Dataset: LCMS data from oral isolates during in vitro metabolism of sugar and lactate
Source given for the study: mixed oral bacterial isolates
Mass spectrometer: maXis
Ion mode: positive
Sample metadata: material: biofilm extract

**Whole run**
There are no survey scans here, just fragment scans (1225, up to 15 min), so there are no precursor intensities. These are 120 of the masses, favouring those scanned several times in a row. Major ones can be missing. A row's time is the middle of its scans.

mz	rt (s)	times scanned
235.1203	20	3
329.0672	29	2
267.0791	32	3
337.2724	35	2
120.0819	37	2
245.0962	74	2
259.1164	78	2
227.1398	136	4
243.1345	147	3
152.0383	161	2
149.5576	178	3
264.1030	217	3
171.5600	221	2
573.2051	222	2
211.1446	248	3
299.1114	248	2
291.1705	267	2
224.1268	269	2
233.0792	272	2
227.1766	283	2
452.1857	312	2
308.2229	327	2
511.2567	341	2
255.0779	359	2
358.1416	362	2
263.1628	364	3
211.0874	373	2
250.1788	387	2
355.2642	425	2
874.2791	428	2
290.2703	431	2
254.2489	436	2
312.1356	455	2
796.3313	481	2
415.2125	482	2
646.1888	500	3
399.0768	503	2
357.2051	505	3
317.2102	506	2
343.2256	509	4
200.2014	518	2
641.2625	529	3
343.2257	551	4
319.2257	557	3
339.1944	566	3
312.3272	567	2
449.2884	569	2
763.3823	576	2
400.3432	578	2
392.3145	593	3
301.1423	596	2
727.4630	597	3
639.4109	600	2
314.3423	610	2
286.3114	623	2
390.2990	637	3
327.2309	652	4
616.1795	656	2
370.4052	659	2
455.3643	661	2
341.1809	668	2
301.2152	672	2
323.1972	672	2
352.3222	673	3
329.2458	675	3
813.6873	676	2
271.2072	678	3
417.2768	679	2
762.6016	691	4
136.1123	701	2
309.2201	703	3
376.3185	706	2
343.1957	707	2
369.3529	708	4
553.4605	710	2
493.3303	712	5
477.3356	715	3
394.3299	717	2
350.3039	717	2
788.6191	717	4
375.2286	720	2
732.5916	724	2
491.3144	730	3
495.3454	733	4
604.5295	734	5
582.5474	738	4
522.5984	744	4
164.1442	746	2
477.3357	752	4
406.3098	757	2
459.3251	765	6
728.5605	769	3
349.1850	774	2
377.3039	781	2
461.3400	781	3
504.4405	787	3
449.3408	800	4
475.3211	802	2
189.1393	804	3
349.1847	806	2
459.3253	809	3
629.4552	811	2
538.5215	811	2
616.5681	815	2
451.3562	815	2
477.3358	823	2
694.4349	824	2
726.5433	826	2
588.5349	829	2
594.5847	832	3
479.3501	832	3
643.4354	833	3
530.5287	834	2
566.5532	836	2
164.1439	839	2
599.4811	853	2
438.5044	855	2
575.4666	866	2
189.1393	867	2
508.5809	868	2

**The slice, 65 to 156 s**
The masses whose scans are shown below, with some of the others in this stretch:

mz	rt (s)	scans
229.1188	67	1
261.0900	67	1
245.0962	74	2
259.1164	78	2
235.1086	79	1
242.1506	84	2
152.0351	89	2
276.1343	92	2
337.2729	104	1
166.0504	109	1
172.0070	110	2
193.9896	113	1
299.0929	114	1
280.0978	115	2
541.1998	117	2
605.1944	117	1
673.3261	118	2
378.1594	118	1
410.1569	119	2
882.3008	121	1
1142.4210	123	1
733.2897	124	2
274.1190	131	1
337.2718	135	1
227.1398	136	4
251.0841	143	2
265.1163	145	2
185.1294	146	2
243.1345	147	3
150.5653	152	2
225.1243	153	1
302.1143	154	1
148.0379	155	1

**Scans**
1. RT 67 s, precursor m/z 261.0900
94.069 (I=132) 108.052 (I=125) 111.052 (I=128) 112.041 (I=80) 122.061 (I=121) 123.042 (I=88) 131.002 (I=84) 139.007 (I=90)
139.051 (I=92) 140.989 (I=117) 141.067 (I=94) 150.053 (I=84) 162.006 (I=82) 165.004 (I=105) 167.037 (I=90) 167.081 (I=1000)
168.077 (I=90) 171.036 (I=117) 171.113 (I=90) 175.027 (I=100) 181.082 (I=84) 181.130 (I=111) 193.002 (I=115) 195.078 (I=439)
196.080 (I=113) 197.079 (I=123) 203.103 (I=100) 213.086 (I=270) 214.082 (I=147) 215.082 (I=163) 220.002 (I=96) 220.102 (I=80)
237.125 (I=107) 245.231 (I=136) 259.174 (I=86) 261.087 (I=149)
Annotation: Formula candidates: C10H17N2O4S+, score 0.21. Precursor loses CH2O2 to 215.082, CH4S to 213.086, SO3 to 181.130.

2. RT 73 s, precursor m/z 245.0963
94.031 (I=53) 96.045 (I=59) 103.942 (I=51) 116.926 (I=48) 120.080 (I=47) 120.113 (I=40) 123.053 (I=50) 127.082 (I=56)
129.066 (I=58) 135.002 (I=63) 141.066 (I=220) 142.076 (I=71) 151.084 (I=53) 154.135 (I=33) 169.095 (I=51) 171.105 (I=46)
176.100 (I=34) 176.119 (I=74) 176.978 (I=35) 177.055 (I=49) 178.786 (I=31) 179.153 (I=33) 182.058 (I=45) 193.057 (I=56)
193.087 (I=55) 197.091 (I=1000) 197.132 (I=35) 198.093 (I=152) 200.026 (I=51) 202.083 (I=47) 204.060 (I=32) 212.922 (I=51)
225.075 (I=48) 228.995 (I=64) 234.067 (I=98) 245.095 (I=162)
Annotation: [M+H]+ of C10H16N2O3S; a weak lead is CSCCC1NC(=O)C2CC(O)CN2C1=O or something close to it. This scan alone may not settle the call.
Annotated peaks:
- 245.095 C10H17N2O3S+ precursor
- 197.091 C9H13N2O3+ (CH4S lost)
- 169.095 C8H13N2O2+ (C2H4OS lost)
- 141.066 C6H9N2O2+
- 129.066 C5H9N2O2+
- 123.053 C6H7N2O+
- 120.080 C8H10N+
- 96.045 C5H6NO+
- 94.031 C2H8NOS+

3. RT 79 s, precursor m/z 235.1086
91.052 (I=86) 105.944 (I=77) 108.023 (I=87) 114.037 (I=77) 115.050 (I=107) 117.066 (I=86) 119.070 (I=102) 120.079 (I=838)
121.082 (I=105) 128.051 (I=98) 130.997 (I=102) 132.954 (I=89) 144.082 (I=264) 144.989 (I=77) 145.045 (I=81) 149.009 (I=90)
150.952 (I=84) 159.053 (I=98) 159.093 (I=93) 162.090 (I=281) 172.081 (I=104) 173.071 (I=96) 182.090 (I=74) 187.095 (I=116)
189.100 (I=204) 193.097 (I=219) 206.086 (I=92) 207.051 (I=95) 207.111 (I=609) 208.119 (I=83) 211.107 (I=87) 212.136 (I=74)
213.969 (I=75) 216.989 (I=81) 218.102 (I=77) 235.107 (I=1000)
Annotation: Ion formula probably C12H15N2O3+.
Annotated peaks:
- 235.107 C12H15N2O3+ precursor
- 207.111 C11H15N2O2+ (CO lost)
- 193.097 C10H13N2O2+ (C2H2O lost)
- 189.100 C11H13N2O+ (CH2O2 lost)
- 173.071 C10H9N2O+ (C2H6O2 lost)
- 162.090 C10H12NO+ (C2H3NO2 lost)
- 159.093 C10H11N2+ (C2H4O3 lost)
- 159.053 C9H7N2O+ (C3H8O2 lost)
- 144.082 C10H10N+ (C2H5NO3 lost)
- 128.051 C9H6N+
- 120.079 C8H10N+
- 119.070 C5H11O3+
- 117.066 C4H9N2O2+
- 115.050 C4H7N2O2+
- 91.052 C2H7N2O2+
Chance of each structure for C12H14N2O3 [M+H]+:
- 13% CYCLO(-PHE-SER), O=C1NC(Cc2ccccc2)C(=O)NC1CO
- 87% none of these

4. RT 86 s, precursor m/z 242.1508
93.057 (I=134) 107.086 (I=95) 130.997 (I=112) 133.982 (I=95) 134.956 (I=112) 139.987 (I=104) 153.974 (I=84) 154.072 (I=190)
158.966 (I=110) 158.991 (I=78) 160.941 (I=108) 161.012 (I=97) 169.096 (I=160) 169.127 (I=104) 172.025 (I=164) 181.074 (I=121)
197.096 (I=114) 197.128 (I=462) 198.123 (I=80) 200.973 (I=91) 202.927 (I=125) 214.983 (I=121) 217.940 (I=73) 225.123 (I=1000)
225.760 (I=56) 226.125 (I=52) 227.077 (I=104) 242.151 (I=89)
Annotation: Formula candidates: C11H20N3O3+, score 0.83. If right, neutral C11H19N3O3, [M+H]+. Assuming C11H20N3O3+: assigned product ions: 225.123 C11H17N2O3+, 198.123 C9H16N3O2+, 197.128 C10H17N2O2+, 169.096 C8H13N2O2+, 107.086 C8H11+. Precursor loses NH3 to 225.123, CH3NO to 197.128.

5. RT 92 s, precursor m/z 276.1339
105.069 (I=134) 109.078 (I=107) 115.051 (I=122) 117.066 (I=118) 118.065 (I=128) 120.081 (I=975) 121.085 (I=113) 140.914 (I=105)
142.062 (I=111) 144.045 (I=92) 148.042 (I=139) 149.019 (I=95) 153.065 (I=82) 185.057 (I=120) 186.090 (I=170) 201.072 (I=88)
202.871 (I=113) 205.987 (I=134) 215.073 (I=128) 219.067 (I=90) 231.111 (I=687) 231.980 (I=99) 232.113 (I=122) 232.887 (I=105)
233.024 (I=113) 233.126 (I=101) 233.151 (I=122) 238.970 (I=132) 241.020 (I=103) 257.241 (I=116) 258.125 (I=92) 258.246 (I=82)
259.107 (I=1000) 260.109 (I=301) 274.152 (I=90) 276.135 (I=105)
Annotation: [M+H]+ of C14H17N3O3; a weak lead is Cyclo(S-Phe-S-Gln), NC(=O)CCC1NC(=O)C(Cc2ccccc2)NC1=O or something close to it. Class: Carboxylic acids and derivatives. This scan alone may not settle the call.
Annotated peaks:
- 276.135 C14H18N3O3+ precursor
- 259.107 C14H15N2O3+ (NH3 lost)
- 258.125 C14H16N3O2+ (H2O lost)
- 233.126 C13H17N2O2+ (HNCO lost)
- 231.111 C13H15N2O2+ (CH3NO lost)
- 186.090 C12H12NO+ (C2H6N2O2 lost)
- 153.065 C7H9N2O2+
- 144.045 C9H6NO+
- 142.062 C5H8N3O2+
- 120.081 C8H10N+
- 118.065 C8H8N+
- 117.066 C4H9N2O2+
- 115.051 C4H7N2O2+
- 105.069 C8H9+

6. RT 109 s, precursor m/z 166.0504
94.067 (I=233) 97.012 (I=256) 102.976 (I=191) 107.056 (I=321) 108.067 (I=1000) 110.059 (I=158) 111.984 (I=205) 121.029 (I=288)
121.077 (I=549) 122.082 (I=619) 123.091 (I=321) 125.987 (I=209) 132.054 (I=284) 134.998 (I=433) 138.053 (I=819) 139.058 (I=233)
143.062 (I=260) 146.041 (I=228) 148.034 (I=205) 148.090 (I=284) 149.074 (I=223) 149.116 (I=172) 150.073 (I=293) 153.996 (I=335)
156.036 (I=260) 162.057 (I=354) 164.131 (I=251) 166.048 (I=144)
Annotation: Ion formula probably C8H8NO3+. Some main peaks are unassigned, so the spectrum may be mixed.

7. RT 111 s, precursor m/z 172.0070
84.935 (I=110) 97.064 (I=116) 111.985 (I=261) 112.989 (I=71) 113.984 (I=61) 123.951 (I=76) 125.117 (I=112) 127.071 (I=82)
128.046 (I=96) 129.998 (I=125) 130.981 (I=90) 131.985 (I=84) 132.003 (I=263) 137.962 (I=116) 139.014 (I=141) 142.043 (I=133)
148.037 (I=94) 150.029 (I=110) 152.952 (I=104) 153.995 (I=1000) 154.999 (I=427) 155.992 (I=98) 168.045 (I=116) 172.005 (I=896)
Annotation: Ion formula probably C6H6NO3S+. This scan alone may not settle the call.

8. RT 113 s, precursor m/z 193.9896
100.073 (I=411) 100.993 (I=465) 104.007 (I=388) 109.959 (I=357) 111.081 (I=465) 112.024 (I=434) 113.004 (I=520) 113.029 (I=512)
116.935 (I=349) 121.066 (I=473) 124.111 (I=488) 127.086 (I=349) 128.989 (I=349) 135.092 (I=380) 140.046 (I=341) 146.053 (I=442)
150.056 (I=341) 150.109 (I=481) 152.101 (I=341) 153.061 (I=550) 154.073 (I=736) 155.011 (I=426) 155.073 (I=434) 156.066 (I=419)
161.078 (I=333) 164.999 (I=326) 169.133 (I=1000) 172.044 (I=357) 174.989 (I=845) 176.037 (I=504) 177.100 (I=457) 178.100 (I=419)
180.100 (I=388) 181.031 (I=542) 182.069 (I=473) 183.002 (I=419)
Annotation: Ion formula probably C6H5NNaO3S+. This ion alone may not settle the call. Some main peaks are unassigned, so the spectrum may be mixed.

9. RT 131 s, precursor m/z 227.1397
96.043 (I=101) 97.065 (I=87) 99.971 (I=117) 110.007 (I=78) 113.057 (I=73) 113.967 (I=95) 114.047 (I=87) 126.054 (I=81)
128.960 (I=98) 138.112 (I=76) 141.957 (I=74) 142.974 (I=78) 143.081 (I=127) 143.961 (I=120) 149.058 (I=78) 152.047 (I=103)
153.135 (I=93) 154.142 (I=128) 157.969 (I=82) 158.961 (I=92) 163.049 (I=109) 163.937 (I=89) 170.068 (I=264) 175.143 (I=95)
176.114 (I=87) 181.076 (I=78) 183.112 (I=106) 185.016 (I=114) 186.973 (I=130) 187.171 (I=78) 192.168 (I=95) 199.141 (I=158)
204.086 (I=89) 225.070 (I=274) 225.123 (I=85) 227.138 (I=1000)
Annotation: Ion formula C11H19N2O3+; adduct and structure open. This scan alone may not settle the call.

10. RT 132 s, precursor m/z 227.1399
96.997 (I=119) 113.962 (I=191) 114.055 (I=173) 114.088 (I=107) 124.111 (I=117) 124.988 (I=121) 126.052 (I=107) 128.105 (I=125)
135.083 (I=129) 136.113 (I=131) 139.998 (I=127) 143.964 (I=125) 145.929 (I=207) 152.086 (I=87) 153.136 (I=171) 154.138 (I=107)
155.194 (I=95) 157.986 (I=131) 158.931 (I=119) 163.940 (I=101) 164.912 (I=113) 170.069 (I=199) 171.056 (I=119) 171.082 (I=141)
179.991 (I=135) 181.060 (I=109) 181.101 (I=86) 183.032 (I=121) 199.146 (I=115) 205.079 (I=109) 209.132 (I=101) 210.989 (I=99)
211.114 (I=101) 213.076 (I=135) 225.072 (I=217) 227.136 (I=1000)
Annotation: Ion formula C11H19N2O3+; adduct and structure open. This scan alone may not settle the call. Some main peaks are unassigned, so the spectrum may be mixed.

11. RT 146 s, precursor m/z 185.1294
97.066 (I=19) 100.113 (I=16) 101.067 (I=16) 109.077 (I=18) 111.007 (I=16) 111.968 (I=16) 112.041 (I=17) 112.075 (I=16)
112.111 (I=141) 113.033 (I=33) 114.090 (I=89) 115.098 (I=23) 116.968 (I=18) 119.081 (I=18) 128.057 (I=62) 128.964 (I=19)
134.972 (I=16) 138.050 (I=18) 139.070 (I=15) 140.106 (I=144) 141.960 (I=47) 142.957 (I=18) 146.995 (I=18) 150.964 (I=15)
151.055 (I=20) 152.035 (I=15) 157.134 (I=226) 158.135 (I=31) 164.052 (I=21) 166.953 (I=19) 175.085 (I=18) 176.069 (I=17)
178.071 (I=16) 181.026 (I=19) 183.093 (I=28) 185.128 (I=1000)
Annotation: C9H17N2O2+; most likely C9H16N2O2 as [M+H]+. No structure assigned.
Annotated peaks:
- 185.128 C9H17N2O2+ precursor
- 157.134 C8H17N2O+ (CO lost)
- 140.106 C8H14NO+ (CH3NO lost)
- 119.081 C4H11N2O2+ (C5H6 lost)
- 114.090 C6H12NO+ (C3H5NO lost)
- 113.033 C4H5N2O2+ (C5H12 lost)
- 112.111 C7H14N+ (C2H3NO2 lost)
- 112.075 C6H10NO+ (C3H7NO lost)
- 109.077 C6H9N2+ (C3H8O2 lost)
- 100.113 C6H14N+ (C3H3NO2 lost)
- 97.066 C6H9O+ (C3H8N2O lost)
Chance of each structure for C9H16N2O2 [M+H]+:
- 13% 3-methyl-6-(2-methylpropyl)piperazine-2,5-dione, CC(C)CC1NC(=O)C(C)NC1=O
- 6% 3-[(2S)-Butan-2-yl]-6-methylpiperazine-2,5-dione, CCC(C)C1NC(=O)C(C)NC1=O
- 6% O=CNCC1CN2CCCC2CO1
- 75% none of these

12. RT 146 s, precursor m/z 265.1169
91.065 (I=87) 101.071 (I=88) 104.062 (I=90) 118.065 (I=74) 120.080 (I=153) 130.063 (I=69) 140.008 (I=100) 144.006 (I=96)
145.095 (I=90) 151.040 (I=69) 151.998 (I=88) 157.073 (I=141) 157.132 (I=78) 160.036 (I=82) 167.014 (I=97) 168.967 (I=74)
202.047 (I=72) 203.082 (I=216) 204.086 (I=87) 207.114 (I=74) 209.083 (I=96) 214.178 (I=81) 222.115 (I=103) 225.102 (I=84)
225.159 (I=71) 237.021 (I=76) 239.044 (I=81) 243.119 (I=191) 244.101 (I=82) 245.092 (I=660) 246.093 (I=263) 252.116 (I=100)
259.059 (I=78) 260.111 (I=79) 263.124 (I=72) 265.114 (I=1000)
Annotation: Ion formula C11H18N2NaO4+; adduct and structure open. This ion alone may not settle the call.

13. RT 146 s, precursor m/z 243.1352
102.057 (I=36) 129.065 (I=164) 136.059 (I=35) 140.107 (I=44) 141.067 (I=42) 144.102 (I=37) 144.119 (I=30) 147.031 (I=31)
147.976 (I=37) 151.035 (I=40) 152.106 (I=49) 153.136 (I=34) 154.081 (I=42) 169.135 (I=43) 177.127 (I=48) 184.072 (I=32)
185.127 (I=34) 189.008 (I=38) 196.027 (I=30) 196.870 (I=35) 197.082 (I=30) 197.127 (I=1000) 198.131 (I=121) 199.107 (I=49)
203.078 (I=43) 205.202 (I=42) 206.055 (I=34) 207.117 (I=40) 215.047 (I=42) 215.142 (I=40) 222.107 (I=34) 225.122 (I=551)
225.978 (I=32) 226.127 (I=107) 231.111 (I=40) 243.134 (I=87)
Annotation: C11H19N2O4+; most likely C11H18N2O4 as [M+H]+. No structure assigned.
Annotated peaks:
- 243.134 C11H19N2O4+ precursor
- 225.122 C11H17N2O3+ (H2O lost)
- 199.107 C9H15N2O3+ (C2H4O lost)
- 197.127 C10H17N2O2+ (CH2O2 lost)
- 152.106 C9H14NO+ (C2H5NO3 lost)
- 141.067 C6H9N2O2+
- 140.107 C8H14NO+
- 129.065 C5H9N2O2+

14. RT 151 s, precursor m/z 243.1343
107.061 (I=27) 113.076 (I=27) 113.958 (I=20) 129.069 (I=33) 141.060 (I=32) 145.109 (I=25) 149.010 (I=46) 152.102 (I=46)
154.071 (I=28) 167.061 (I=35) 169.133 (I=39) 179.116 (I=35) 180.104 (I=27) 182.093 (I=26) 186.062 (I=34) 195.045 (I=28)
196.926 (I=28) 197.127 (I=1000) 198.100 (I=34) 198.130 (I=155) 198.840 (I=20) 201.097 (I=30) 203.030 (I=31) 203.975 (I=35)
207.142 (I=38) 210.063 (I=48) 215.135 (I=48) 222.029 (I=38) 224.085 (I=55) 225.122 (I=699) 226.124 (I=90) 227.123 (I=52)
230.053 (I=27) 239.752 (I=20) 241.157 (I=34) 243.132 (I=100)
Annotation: C11H19N2O4+; most likely C11H18N2O4 as [M+H]+. No structure assigned.
Annotated peaks:
- 243.132 C11H19N2O4+ precursor
- 225.122 C11H17N2O3+ (H2O lost)
- 197.127 C10H17N2O2+ (CH2O2 lost)

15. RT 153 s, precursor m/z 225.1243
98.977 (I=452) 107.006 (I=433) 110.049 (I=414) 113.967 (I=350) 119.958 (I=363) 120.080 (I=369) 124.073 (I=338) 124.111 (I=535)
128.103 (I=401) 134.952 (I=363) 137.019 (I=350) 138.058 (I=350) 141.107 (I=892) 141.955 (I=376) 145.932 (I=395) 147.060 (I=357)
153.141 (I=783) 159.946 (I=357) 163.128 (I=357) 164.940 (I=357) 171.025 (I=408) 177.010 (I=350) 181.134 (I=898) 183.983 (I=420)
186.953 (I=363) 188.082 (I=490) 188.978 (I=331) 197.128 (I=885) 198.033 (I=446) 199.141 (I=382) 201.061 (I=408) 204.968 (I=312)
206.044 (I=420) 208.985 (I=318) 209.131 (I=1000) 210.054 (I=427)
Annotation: Ion formula probably C11H17N2O3+. This ion alone may not settle the call. Some main peaks are unassigned, so the spectrum may be mixed.

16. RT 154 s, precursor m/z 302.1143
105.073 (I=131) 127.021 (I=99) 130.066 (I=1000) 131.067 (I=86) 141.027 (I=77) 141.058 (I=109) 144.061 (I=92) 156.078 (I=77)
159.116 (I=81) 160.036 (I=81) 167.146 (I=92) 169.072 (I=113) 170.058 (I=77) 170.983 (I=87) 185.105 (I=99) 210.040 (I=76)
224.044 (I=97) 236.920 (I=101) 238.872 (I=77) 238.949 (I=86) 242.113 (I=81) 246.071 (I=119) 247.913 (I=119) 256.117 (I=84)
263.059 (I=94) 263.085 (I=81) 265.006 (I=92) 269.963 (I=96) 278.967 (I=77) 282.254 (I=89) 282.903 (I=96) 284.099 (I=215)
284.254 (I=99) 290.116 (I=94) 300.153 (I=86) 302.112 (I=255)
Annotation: Formula candidates: C15H16N3O4+, score 0.12.

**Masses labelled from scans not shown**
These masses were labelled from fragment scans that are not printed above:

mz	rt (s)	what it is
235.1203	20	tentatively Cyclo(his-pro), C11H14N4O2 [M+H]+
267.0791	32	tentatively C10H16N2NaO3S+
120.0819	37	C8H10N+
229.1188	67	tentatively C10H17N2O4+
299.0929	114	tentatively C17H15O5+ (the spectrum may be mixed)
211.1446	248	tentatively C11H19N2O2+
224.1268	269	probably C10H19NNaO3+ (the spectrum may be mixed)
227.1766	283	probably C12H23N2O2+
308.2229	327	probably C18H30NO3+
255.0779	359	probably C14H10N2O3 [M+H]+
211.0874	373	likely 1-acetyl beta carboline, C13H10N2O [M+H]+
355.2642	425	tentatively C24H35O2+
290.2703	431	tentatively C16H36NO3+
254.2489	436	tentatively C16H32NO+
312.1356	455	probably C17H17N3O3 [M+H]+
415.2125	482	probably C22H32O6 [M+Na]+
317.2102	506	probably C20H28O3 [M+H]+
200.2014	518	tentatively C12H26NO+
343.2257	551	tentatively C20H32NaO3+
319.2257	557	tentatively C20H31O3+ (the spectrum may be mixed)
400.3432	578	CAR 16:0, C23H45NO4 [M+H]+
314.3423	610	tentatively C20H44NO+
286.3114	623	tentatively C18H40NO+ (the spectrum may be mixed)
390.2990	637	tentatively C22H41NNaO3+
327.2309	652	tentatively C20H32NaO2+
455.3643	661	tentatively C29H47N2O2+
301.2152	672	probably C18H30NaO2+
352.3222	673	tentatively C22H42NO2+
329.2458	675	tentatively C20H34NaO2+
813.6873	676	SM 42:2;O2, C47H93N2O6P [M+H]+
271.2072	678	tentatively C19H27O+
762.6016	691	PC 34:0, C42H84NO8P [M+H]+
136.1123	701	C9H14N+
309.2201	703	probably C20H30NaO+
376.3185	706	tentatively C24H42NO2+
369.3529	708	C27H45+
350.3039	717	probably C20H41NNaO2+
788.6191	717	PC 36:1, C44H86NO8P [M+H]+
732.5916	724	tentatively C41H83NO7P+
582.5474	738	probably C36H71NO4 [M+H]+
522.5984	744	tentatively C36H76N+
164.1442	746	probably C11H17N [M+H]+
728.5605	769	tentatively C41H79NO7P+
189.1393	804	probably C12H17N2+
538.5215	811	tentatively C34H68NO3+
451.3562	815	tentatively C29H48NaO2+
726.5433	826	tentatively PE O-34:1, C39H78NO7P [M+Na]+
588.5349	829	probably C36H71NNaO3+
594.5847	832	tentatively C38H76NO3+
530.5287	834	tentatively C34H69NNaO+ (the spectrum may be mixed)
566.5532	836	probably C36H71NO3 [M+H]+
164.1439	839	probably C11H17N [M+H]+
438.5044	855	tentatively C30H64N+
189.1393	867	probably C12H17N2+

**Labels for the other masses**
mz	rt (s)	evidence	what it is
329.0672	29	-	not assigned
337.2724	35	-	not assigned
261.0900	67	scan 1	not assigned
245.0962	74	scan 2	tentatively CSCCC1NC(=O)C2CC(O)CN2C1=O or an isomer, C10H16N2O3S [M+H]+
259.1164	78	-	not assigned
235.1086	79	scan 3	tentatively C12H15N2O3+
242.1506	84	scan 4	not assigned
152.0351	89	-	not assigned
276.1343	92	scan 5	tentatively Cyclo(S-Phe-S-Gln) or an isomer, C14H17N3O3 [M+H]+
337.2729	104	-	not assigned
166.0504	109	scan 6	tentatively C8H8NO3+ (the spectrum may be mixed)
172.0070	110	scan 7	tentatively C6H6NO3S+
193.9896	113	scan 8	tentatively C6H5NNaO3S+ (the spectrum may be mixed)
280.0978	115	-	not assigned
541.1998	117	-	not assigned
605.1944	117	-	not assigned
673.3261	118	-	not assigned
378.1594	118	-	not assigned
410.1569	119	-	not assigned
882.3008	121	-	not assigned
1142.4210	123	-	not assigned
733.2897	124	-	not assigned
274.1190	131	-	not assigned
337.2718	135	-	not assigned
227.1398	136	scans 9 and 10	probably C11H19N2O3+
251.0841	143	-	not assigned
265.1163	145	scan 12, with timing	probably [M+Na]+ of the molecule that gives 243.1345 (C11H18N2O4)
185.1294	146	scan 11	probably C9H16N2O2 [M+H]+
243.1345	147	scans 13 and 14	probably C11H18N2O4 [M+H]+
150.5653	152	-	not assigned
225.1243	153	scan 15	tentatively C11H17N2O3+ (the spectrum may be mixed)
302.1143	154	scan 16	not assigned
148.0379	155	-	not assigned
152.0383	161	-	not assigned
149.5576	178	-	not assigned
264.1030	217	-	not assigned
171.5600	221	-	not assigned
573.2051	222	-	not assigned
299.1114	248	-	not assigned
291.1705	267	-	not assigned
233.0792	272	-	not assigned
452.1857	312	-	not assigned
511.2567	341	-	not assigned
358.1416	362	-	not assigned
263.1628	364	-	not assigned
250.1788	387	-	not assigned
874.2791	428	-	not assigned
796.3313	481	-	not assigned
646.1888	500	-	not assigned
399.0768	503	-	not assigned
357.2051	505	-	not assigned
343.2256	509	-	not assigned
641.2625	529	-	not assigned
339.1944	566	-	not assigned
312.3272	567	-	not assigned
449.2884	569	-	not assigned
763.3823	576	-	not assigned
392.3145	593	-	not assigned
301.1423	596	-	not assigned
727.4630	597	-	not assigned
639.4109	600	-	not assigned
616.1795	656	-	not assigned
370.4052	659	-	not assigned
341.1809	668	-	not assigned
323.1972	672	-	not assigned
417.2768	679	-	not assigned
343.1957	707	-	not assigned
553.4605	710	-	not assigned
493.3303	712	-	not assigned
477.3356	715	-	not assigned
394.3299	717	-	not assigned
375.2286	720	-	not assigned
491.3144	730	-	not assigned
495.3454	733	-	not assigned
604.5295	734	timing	probably [M+Na]+ of the molecule that gives 582.5474 (C36H71NO4)
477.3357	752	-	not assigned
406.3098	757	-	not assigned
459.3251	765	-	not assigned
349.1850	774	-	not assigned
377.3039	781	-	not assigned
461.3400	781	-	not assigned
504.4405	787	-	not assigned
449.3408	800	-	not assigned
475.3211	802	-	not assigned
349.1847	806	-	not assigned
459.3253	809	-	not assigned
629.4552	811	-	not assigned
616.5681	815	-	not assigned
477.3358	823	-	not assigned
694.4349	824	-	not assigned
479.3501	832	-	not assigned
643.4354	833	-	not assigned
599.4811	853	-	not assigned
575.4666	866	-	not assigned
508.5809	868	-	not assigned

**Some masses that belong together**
- At 147 s, 2 masses probably come from one molecule, C11H18N2O4: 243.1345 [M+H]+ and 265.1163 [M+Na]+.
- At 738 s, 2 masses probably come from one molecule, C36H71NO4: 582.5474 [M+H]+ and 604.5295 [M+Na]+.